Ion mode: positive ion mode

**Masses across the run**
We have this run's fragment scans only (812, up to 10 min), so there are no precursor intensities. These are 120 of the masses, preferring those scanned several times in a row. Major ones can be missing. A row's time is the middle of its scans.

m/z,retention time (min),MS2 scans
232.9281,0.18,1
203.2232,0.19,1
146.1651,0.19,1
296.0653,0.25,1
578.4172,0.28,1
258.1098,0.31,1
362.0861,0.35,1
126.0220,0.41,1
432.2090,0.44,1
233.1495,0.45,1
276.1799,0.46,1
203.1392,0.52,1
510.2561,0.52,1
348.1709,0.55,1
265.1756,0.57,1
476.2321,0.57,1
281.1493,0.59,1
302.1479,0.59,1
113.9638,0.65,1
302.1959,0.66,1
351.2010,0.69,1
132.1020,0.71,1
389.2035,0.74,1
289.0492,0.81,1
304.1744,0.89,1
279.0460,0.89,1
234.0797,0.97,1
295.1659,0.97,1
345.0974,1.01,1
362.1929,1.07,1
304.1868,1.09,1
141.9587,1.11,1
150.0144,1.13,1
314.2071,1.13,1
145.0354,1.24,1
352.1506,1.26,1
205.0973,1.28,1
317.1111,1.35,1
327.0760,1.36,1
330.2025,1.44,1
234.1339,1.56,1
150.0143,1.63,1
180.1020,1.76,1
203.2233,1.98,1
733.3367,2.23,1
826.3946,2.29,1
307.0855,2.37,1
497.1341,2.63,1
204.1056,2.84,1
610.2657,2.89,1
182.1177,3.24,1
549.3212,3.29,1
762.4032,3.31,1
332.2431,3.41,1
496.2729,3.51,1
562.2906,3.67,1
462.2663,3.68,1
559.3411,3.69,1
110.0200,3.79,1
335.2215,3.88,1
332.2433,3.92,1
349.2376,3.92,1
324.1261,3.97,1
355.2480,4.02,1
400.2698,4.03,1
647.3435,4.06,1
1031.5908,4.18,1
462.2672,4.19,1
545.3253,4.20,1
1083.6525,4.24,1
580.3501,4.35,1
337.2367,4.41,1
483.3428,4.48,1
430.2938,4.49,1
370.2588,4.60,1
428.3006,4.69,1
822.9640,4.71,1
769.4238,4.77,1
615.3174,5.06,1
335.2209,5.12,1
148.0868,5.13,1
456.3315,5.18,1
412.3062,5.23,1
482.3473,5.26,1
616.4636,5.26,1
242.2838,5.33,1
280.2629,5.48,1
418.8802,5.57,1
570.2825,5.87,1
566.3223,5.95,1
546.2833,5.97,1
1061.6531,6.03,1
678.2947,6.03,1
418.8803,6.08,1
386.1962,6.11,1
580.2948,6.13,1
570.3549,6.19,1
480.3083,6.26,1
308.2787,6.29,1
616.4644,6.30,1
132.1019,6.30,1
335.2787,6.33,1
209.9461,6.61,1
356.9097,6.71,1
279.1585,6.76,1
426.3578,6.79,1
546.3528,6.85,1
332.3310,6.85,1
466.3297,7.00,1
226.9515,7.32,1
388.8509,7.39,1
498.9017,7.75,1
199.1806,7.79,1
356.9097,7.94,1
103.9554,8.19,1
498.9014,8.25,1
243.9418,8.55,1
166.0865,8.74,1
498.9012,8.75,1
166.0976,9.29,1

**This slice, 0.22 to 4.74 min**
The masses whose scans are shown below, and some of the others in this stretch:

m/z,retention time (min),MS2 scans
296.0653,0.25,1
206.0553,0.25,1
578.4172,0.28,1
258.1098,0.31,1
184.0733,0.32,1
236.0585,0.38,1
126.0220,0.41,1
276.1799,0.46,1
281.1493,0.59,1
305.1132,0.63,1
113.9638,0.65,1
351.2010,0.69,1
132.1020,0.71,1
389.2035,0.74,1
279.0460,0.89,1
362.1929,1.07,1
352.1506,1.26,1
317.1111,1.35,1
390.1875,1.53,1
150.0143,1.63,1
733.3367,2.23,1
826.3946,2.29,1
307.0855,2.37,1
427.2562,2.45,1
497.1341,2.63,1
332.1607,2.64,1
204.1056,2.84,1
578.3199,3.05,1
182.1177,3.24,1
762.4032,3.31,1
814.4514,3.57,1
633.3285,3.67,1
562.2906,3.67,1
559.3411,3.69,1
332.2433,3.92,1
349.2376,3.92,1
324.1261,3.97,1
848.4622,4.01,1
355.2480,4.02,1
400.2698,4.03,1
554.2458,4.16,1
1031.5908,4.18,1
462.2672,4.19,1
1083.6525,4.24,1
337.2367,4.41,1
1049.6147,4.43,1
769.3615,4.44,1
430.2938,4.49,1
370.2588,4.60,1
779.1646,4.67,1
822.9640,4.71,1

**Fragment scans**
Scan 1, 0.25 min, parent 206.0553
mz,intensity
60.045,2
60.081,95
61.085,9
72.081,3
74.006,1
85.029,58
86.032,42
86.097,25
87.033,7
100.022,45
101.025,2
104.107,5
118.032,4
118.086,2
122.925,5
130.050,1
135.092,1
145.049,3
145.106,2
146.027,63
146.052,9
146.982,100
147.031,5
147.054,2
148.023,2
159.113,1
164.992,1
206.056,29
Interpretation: [M+Na]+ of C5H14NO4P, probably Phosphocholine, C[N+](C)(C)CCOP(=O)([O-])O. This scan alone may not settle the call.
Assigned peaks:
- 60.081: C3H10N+ protonated trimethylamine
- 86.097: C5H12N+ (loss of H2NaO4P)
- 104.107: C5H14NO+ choline
- 146.982: C2H5NaO4P+ (loss of C3H9N)
- 206.056: C5H14NNaO4P+ precursor
Chance of each structure for C5H14NO4P [M+Na]+:
- Phosphocholine, C[N+](C)(C)CCOP(=O)([O-])O: 0.83
- other: 0.17

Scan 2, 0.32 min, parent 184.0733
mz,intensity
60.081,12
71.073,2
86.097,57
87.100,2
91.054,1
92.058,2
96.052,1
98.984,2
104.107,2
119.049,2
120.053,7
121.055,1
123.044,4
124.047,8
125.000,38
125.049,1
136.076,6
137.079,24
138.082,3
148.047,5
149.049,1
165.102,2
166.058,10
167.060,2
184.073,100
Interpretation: Comes out with scan 1, and the two masses fit one molecule, C5H14NO4P, as [M+Na]+ there and [M+H]+ here. The ion is then C5H15NO4P+.
Assigned peaks:
- 60.081: C3H10N+ (loss of C2H5O4P)
- 86.097: C5H12N+ (loss of H3PO4)
- 125.000: C2H6O4P+ (loss of C3H9N)
- 184.073: C5H15NO4P+ precursor

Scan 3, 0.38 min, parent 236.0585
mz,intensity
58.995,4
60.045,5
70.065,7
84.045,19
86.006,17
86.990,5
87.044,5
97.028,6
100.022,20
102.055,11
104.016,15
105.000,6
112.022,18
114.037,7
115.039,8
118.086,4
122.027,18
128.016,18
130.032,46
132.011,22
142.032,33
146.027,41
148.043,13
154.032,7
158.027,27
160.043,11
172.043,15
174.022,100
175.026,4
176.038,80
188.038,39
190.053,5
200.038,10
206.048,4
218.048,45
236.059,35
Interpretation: Composition C8H14NO5S+; not identified further.
Assigned peaks:
- 58.995: C2H3S+ (loss of C6H11NO5)
- 60.045: C2H6NO+ (loss of C6H8O4S)
- 70.065: C4H8N+ (loss of C4H6O5S)
- 84.045: C4H6NO+ (loss of C4H8O4S)
- 86.006: C3H4NS+ (loss of C5H10O5)
- 86.990: C3H3OS+ (loss of C5H11NO4)
- 87.044: C4H7O2+ (loss of C4H7NO3S)
- 97.028: C5H5O2+ (loss of C3H9NO3S)
- 100.022: C4H6NS+ (loss of C4H8O5)
- 102.055: C4H8NO2+ (loss of C4H6O3S)
- 104.016: C3H6NOS+ (loss of C5H8O4)
- 105.000: C3H5O2S+ (loss of C5H9NO3)
- 112.022: C5H6NS+ (loss of C3H8O5)
- 114.037: C5H8NS+ (loss of C3H6O5)
- 115.039: C5H7O3+ (loss of C3H7NO2S)
- 122.027: C3H8NO2S+ (loss of C5H6O3)
- 128.016: C5H6NOS+ (loss of C3H8O4)
- 130.032: C5H8NOS+ (loss of C3H6O4)
- 132.011: C4H6NO2S+ (loss of C4H8O3)
- 142.032: C6H8NOS+ (loss of C2H6O4)
- 146.027: C5H8NO2S+ (loss of C3H6O3)
- 148.043: C5H10NO2S+ (loss of C3H4O3)
- 154.032: C7H8NOS+
- 158.027: C6H8NO2S+ (loss of C2H6O3)
- 160.043: C6H10NO2S+ (loss of C2H4O3)
- 172.043: C7H10NO2S+ (loss of CH2O2 + H2O)
- 174.022: C6H8NO3S+ (loss of C2H6O2)
- 176.038: C6H10NO3S+ (loss of C2H4O2)
- 188.038: C7H10NO3S+ (loss of CH4O2)
- 190.053: C7H12NO3S+ (loss of CH2O2)
- 200.038: C8H10NO3S+ (loss of 2 H2O)
- 206.048: C7H12NO4S+ (loss of CH2O)
- 218.048: C8H12NO4S+ (loss of H2O)
- 236.059: C8H14NO5S+ precursor

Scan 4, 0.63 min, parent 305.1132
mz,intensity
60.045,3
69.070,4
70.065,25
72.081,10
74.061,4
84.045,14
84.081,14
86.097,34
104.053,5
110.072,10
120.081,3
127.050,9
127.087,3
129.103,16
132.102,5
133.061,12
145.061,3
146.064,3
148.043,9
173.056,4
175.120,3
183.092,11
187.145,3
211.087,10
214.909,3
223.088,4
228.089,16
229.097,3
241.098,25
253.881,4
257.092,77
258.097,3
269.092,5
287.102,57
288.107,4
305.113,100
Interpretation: Tentative composition C15H17N2O5+.
Assigned peaks:
- 69.070: C5H9+
- 70.065: C4H8N+
- 72.081: C4H10N+
- 74.061: C3H8NO+
- 84.045: C4H6NO+
- 84.081: C5H10N+
- 86.097: C5H12N+
- 127.050: C5H7N2O2+ (loss of C10H10O3)
- 133.061: C4H9N2O3+ (loss of C11H8O2)
- 173.056: C6H9N2O4+ (loss of C9H8O)
- 183.092: C12H11N2+ (loss of C3H6O5)
- 211.087: C13H11N2O+ (loss of C2H6O4)
- 228.089: C13H12N2O2+•
- 241.098: C14H13N2O2+ (loss of CH2O2 + H2O)
- 257.092: C14H13N2O3+ (loss of CH4O2)
- 269.092: C15H13N2O3+ (loss of 2 H2O)
- 287.102: C15H15N2O4+ (loss of H2O)
- 305.113: C15H17N2O5+ precursor

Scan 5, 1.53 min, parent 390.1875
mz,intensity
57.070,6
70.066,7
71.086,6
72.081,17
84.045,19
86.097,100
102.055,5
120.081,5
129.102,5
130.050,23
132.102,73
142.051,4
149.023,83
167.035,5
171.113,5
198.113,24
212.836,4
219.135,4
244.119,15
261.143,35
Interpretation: Likely formula C16H27N3O8 ([M+H]+, ion C16H28N3O8+). Class: Carboxylic acids and derivatives.
Assigned peaks:
- 57.070: C4H9+
- 70.066: C4H8N+
- 71.086: C5H11+
- 72.081: C4H10N+
- 84.045: C4H6NO+
- 86.097: C5H12N+
- 102.055: C4H8NO2+
- 120.081: C8H10N+
- 129.102: C6H13N2O+
- 130.050: C5H8NO3+
- 132.102: C6H14NO2+
- 149.023: C8H5O3+
- 167.035: C8H7O4+
- 171.113: C8H15N2O2+
- 198.113: C10H16NO3+ (loss of C6H12N2O5)
- 219.135: C9H19N2O4+ (loss of C7H9NO4)
- 244.119: C11H18NO5+ (loss of C5H10N2O3)
Chance of each structure for C16H27N3O8 [M+H]+:
- CC(C)CC(NC(=O)CCC(N)C(=O)O)C(=O)NC(CCC(=O)O)C(=O)O: 0.23
- CC(C)CC(NC(=O)CCC(NC(=O)CCC(N)C(=O)O)C(=O)O)C(=O)O (in silico): 0.16
- other: 0.61

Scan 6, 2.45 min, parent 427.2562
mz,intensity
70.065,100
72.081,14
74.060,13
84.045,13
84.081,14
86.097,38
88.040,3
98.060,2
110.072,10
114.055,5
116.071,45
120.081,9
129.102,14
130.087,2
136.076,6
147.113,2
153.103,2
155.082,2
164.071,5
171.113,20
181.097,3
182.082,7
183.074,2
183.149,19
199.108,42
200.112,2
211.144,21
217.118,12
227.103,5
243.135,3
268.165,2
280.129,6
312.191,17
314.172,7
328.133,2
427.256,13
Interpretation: Likely formula C20H34N4O6 ([M+H]+, ion C20H35N4O6+).
Assigned peaks:
- 70.065: C4H8N+
- 72.081: C4H10N+
- 74.060: C3H8NO+
- 84.045: C4H6NO+
- 84.081: C5H10N+
- 86.097: C5H12N+
- 110.072: C5H8N3+
- 114.055: C5H8NO2+
- 116.071: C5H10NO2+
- 120.081: C8H10N+
- 129.102: C6H13N2O+
- 136.076: C8H10NO+
- 164.071: C9H10NO2+
- 171.113: C8H15N2O2+
- 182.082: C9H12NO3+
- 183.149: C10H19N2O+
- 199.108: C9H15N2O3+
- 211.144: C11H19N2O2+
- 217.118: C9H17N2O4+
- 227.103: C10H15N2O4+
- 280.129: C13H18N3O4+ (loss of C7H17NO2)
- 312.191: C15H26N3O4+ (loss of C5H9NO2)
- 314.172: C14H24N3O5+ (loss of C6H11NO)
- 427.256: C20H35N4O6+ precursor
Chance of each structure for C20H34N4O6 [M+H]+:
- CC(C)CC(N)C(=O)N1CCCC1C(=O)NC(C(=O)N1CCCC1C(=O)O)C(C)O (in silico): 0.11
- CCC(C)C(N)C(=O)N1CCCC1C(=O)NC(C(=O)N1CCCC1C(=O)O)C(C)O (in silico): 0.07
- other: 0.82

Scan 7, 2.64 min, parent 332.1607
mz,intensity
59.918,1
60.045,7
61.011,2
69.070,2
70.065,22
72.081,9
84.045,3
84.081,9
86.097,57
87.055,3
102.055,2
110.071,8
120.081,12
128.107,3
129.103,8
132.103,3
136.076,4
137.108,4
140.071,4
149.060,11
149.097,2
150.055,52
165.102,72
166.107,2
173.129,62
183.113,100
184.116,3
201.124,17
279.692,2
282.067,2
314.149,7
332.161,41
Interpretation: Ion C17H22N3O4+; neutral C17H21N3O4, RDBE 9; structure open.
Assigned peaks:
- 60.045: C2H6NO+
- 70.065: C4H8N+
- 72.081: C4H10N+
- 84.081: C5H10N+
- 86.097: C5H12N+
- 110.071: C5H8N3+
- 120.081: C8H10N+
- 129.103: C6H13N2O+
- 149.060: C9H9O2+ (loss of C8H13N3O2)
- 150.055: C8H8NO2+ (loss of C9H14N2O2)
- 165.102: C9H13N2O+ (loss of C8H9NO3)
- 173.129: C8H17N2O2+ (loss of C9H5NO2)
- 183.113: C9H15N2O2+ (loss of C8H7NO2)
- 201.124: C9H17N2O3+ (loss of C8H5NO)
- 314.149: C17H20N3O3+ (loss of H2O)
- 332.161: C17H22N3O4+ precursor

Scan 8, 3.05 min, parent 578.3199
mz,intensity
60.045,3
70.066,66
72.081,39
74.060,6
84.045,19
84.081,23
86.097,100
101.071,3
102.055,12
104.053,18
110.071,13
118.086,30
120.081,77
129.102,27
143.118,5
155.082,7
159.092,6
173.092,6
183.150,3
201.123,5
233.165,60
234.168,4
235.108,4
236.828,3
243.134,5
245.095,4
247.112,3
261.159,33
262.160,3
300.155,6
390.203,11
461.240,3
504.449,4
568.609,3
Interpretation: Likely formula C28H43N5O8 ([M+H]+, ion C28H44N5O8+). Class: Carboxylic acids and derivatives.
Assigned peaks:
- 70.066: C4H8N+
- 72.081: C4H10N+
- 74.060: C3H8NO+
- 84.045: C4H6NO+
- 84.081: C5H10N+
- 86.097: C5H12N+
- 102.055: C4H8NO2+
- 110.071: C5H8N3+
- 118.086: C5H12NO2+
- 120.081: C8H10N+
- 129.102: C6H13N2O+
- 143.118: C7H15N2O+
- 155.082: C7H11N2O2+
- 159.092: C10H11N2+
- 173.092: C7H13N2O3+
- 201.123: C9H17N2O3+
- 233.165: C14H21N2O+
- 243.134: C11H19N2O4+
- 261.159: C15H21N2O2+
- 300.155: C13H22N3O5+
- 390.203: C20H28N3O5+ (loss of C8H16N2O3)
Chance of each structure for C28H43N5O8 [M+H]+:
- CC(C)CC(NC(=O)C(N)Cc1ccccc1)C(=O)NC(CCC(=O)O)C(=O)NC(C)C(=O)NC(C(=O)O)C(C)C (in silico): 0.16
- other: 0.84

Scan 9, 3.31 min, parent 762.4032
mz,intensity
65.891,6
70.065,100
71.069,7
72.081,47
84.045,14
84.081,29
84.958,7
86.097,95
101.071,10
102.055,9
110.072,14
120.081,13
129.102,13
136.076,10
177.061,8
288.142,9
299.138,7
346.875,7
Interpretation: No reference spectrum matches. No confident formula. Small ions: 136.076 C8H10NO+, 129.102 C6H13N2O+, 120.081 C8H10N+, 110.072 C5H8N3+, 102.055 C4H8NO2+, 101.071 C4H9N2O+, 86.097 C5H12N+, 84.081 C5H10N+, 84.045 C4H6NO+, 72.081 C4H10N+, 70.065 C4H8N+. Possible markers: 86.097 (leucine or isoleucine immonium), 84.081 (lysine or pipecolate immonium), 70.065 (proline immonium).

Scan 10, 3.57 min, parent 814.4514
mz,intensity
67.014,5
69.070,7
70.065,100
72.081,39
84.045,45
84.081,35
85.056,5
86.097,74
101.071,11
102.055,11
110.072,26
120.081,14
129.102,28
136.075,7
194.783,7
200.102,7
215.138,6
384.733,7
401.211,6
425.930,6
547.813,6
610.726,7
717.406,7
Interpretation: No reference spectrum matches. No confident formula. Small ions: 136.075 C8H10NO+, 129.102 C6H13N2O+, 120.081 C8H10N+, 110.072 C5H8N3+, 102.055 C4H8NO2+, 101.071 C4H9N2O+, 86.097 C5H12N+, 84.081 C5H10N+, 84.045 C4H6NO+, 72.081 C4H10N+, 70.065 C4H8N+, 69.070 C5H9+. Possible markers: 110.072 (histidine immonium), 86.097 (leucine or isoleucine immonium), 84.081 (lysine or pipecolate immonium).

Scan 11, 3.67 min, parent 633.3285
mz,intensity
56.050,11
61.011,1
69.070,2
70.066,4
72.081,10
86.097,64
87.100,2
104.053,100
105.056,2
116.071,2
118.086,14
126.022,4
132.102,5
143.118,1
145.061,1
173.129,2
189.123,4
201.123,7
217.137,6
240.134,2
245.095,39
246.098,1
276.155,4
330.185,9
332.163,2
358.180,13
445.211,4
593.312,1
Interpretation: Likely formula C27H48N6O9S ([M+H]+, ion C27H49N6O9S+). Class: Carboxylic acids and derivatives.
Assigned peaks:
- 56.050: C3H6N+
- 72.081: C4H10N+
- 86.097: C5H12N+
- 104.053: C4H10NS+
- 118.086: C5H12NO2+
- 132.102: C6H14NO2+
- 189.123: C8H17N2O3+
- 201.123: C9H17N2O3+
- 217.137: C10H21N2OS+
- 276.155: C11H22N3O5+
- 358.180: C16H28N3O4S+

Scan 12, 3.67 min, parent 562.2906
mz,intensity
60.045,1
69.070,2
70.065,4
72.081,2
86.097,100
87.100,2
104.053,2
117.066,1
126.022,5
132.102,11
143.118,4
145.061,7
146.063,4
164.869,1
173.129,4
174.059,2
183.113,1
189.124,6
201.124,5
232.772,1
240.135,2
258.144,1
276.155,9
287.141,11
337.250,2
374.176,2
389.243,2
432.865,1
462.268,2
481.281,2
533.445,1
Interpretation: Composition C24H44N5O8S+; not identified further.
Assigned peaks:
- 70.065: C4H8N+
- 86.097: C5H12N+
- 126.022: C2H8NO3S+
- 132.102: C6H14NO2+
- 143.118: C7H15N2O+
- 145.061: C5H9N2O3+
- 189.124: C8H17N2O3+
- 201.124: C9H17N2O3+
- 276.155: C11H22N3O5+

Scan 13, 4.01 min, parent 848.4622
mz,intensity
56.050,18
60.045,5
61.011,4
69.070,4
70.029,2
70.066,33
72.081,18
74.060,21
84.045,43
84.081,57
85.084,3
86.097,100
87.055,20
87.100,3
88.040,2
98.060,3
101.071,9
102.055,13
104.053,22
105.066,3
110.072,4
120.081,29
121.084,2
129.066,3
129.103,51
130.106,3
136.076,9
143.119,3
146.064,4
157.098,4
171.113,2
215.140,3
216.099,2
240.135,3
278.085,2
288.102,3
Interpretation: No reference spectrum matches. No confident formula. Small ions: 136.076 C8H10NO+, 129.103 C6H13N2O+, 120.081 C8H10N+, 102.055 C4H8NO2+, 101.071 C4H9N2O+, 87.055 C3H7N2O+, 86.097 C5H12N+, 84.081 C5H10N+, 84.045 C4H6NO+, 74.060 C3H8NO+, 72.081 C4H10N+, 70.066 C4H8N+, 56.050 C3H6N+. Possible markers: 120.081 (phenylalanine immonium), 86.097 (leucine or isoleucine immonium), 84.081 (lysine or pipecolate immonium).

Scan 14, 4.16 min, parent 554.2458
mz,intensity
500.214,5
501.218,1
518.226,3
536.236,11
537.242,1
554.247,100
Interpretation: Level 4: C34H36NO4P | [M+H]+.
Assigned peaks:
- 536.236: C34H35NO3P+ (loss of H2O)
- 554.247: C34H37NO4P+ precursor

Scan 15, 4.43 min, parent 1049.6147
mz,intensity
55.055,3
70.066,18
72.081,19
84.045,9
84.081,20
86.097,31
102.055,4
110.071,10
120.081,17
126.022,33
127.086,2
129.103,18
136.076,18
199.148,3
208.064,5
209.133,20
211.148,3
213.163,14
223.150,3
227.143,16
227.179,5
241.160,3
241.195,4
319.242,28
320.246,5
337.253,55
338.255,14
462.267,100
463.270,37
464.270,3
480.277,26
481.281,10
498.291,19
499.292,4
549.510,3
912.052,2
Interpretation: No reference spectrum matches. No confident formula. Small ions: 136.076 C8H10NO+, 129.103 C6H13N2O+, 120.081 C8H10N+, 110.071 C5H8N3+, 86.097 C5H12N+, 84.081 C5H10N+, 84.045 C4H6NO+, 72.081 C4H10N+, 70.066 C4H8N+. Possible markers: 136.076 (tyrosine immonium), 120.081 (phenylalanine immonium), 86.097 (leucine or isoleucine immonium).

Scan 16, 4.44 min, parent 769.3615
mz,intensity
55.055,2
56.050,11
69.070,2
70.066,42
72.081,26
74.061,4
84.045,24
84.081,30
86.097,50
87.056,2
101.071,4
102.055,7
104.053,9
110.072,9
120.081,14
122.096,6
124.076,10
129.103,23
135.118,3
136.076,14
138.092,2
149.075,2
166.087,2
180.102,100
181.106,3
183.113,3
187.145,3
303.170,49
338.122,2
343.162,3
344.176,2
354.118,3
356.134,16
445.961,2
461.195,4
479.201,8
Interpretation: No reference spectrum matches. No confident formula. Small ions: 136.076 C8H10NO+, 129.103 C6H13N2O+, 124.076 C7H10NO+, 120.081 C8H10N+, 110.072 C5H8N3+, 102.055 C4H8NO2+, 86.097 C5H12N+, 84.081 C5H10N+, 84.045 C4H6NO+, 72.081 C4H10N+, 70.066 C4H8N+, 56.050 C3H6N+. Possible markers: 86.097 (leucine or isoleucine immonium), 84.081 (lysine or pipecolate immonium), 84.045 (glutamate or glutamine fragment).

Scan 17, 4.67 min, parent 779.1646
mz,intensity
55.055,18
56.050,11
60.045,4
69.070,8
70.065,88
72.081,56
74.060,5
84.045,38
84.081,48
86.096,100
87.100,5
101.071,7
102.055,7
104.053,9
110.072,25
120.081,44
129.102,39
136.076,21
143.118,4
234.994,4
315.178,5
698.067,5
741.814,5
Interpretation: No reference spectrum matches. No confident formula. Small ions: 136.076 C8H10NO+, 129.102 C6H13N2O+, 120.081 C8H10N+, 110.072 C5H8N3+, 102.055 C4H8NO2+, 101.071 C4H9N2O+, 86.096 C5H12N+, 84.081 C5H10N+, 84.045 C4H6NO+, 72.081 C4H10N+, 70.065 C4H8N+, 69.070 C5H9+, 56.050 C3H6N+, 55.055 C4H7+. Possible markers: 136.076 (tyrosine immonium), 120.081 (phenylalanine immonium), 110.072 (histidine immonium).

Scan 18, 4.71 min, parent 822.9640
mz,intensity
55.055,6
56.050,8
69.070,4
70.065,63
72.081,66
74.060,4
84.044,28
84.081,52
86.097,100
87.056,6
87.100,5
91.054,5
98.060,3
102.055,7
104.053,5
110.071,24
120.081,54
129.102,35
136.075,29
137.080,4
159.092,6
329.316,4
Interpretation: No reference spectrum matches. No confident formula. Small ions: 159.092 C10H11N2+, 129.102 C6H13N2O+, 120.081 C8H10N+, 110.071 C5H8N3+, 102.055 C4H8NO2+, 87.056 C3H7N2O+, 86.097 C5H12N+, 84.081 C5H10N+, 84.044 C4H6NO+, 72.081 C4H10N+, 70.065 C4H8N+, 56.050 C3H6N+, 55.055 C4H7+. Possible markers: 120.081 (phenylalanine immonium), 110.071 (histidine immonium), 86.097 (leucine or isoleucine immonium).

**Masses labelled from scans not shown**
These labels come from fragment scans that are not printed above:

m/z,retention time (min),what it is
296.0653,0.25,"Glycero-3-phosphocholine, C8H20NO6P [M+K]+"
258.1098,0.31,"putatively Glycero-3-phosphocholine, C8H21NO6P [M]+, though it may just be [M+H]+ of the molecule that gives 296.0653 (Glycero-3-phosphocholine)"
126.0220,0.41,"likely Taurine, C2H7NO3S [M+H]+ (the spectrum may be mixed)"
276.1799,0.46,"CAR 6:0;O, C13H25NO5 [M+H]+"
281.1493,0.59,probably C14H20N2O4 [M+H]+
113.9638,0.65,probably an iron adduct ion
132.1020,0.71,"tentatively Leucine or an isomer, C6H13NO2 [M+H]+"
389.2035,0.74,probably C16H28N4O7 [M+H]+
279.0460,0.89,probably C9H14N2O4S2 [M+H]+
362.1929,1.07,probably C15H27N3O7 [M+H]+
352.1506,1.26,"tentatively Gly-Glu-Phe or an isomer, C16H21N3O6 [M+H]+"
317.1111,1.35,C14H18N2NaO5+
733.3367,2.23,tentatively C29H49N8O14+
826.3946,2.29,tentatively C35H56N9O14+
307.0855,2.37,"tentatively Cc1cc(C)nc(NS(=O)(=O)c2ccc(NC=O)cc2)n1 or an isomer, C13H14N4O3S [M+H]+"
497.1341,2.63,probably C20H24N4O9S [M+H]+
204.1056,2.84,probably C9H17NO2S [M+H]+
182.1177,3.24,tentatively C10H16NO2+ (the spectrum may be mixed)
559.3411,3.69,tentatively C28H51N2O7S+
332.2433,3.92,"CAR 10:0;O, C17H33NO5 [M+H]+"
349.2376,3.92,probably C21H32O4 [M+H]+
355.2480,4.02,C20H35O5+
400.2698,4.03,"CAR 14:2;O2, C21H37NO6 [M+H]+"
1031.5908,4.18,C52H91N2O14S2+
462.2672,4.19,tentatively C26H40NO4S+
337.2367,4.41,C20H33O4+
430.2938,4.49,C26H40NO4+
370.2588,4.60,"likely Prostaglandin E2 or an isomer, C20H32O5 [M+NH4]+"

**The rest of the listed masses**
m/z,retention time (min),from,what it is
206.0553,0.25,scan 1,"likely Phosphocholine, C5H14NO4P [M+Na]+"
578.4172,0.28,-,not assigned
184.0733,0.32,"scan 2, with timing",probably [M+H]+ of the molecule that gives 206.0553 (likely Phosphocholine)
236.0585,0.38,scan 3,C8H14NO5S+
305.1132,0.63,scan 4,tentatively C15H17N2O5+
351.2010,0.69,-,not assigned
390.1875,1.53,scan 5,probably C16H27N3O8 [M+H]+
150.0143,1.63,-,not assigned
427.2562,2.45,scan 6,probably C20H34N4O6 [M+H]+
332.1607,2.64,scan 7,C17H22N3O4+
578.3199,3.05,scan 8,probably C28H43N5O8 [M+H]+
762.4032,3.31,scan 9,not assigned
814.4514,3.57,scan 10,not assigned
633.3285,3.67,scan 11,probably C27H48N6O9S [M+H]+
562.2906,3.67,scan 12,C24H44N5O8S+
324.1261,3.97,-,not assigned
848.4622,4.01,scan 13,not assigned
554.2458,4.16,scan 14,probably C34H36NO4P [M+H]+
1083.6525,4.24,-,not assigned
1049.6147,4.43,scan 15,not assigned
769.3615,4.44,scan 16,not assigned
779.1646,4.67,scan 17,not assigned
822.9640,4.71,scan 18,not assigned

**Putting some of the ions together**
- At 0.25 min, 2 masses probably come from one molecule, likely Phosphocholine (C5H14NO4P): 206.0553 [M+Na]+ and 184.0733 [M+H]+.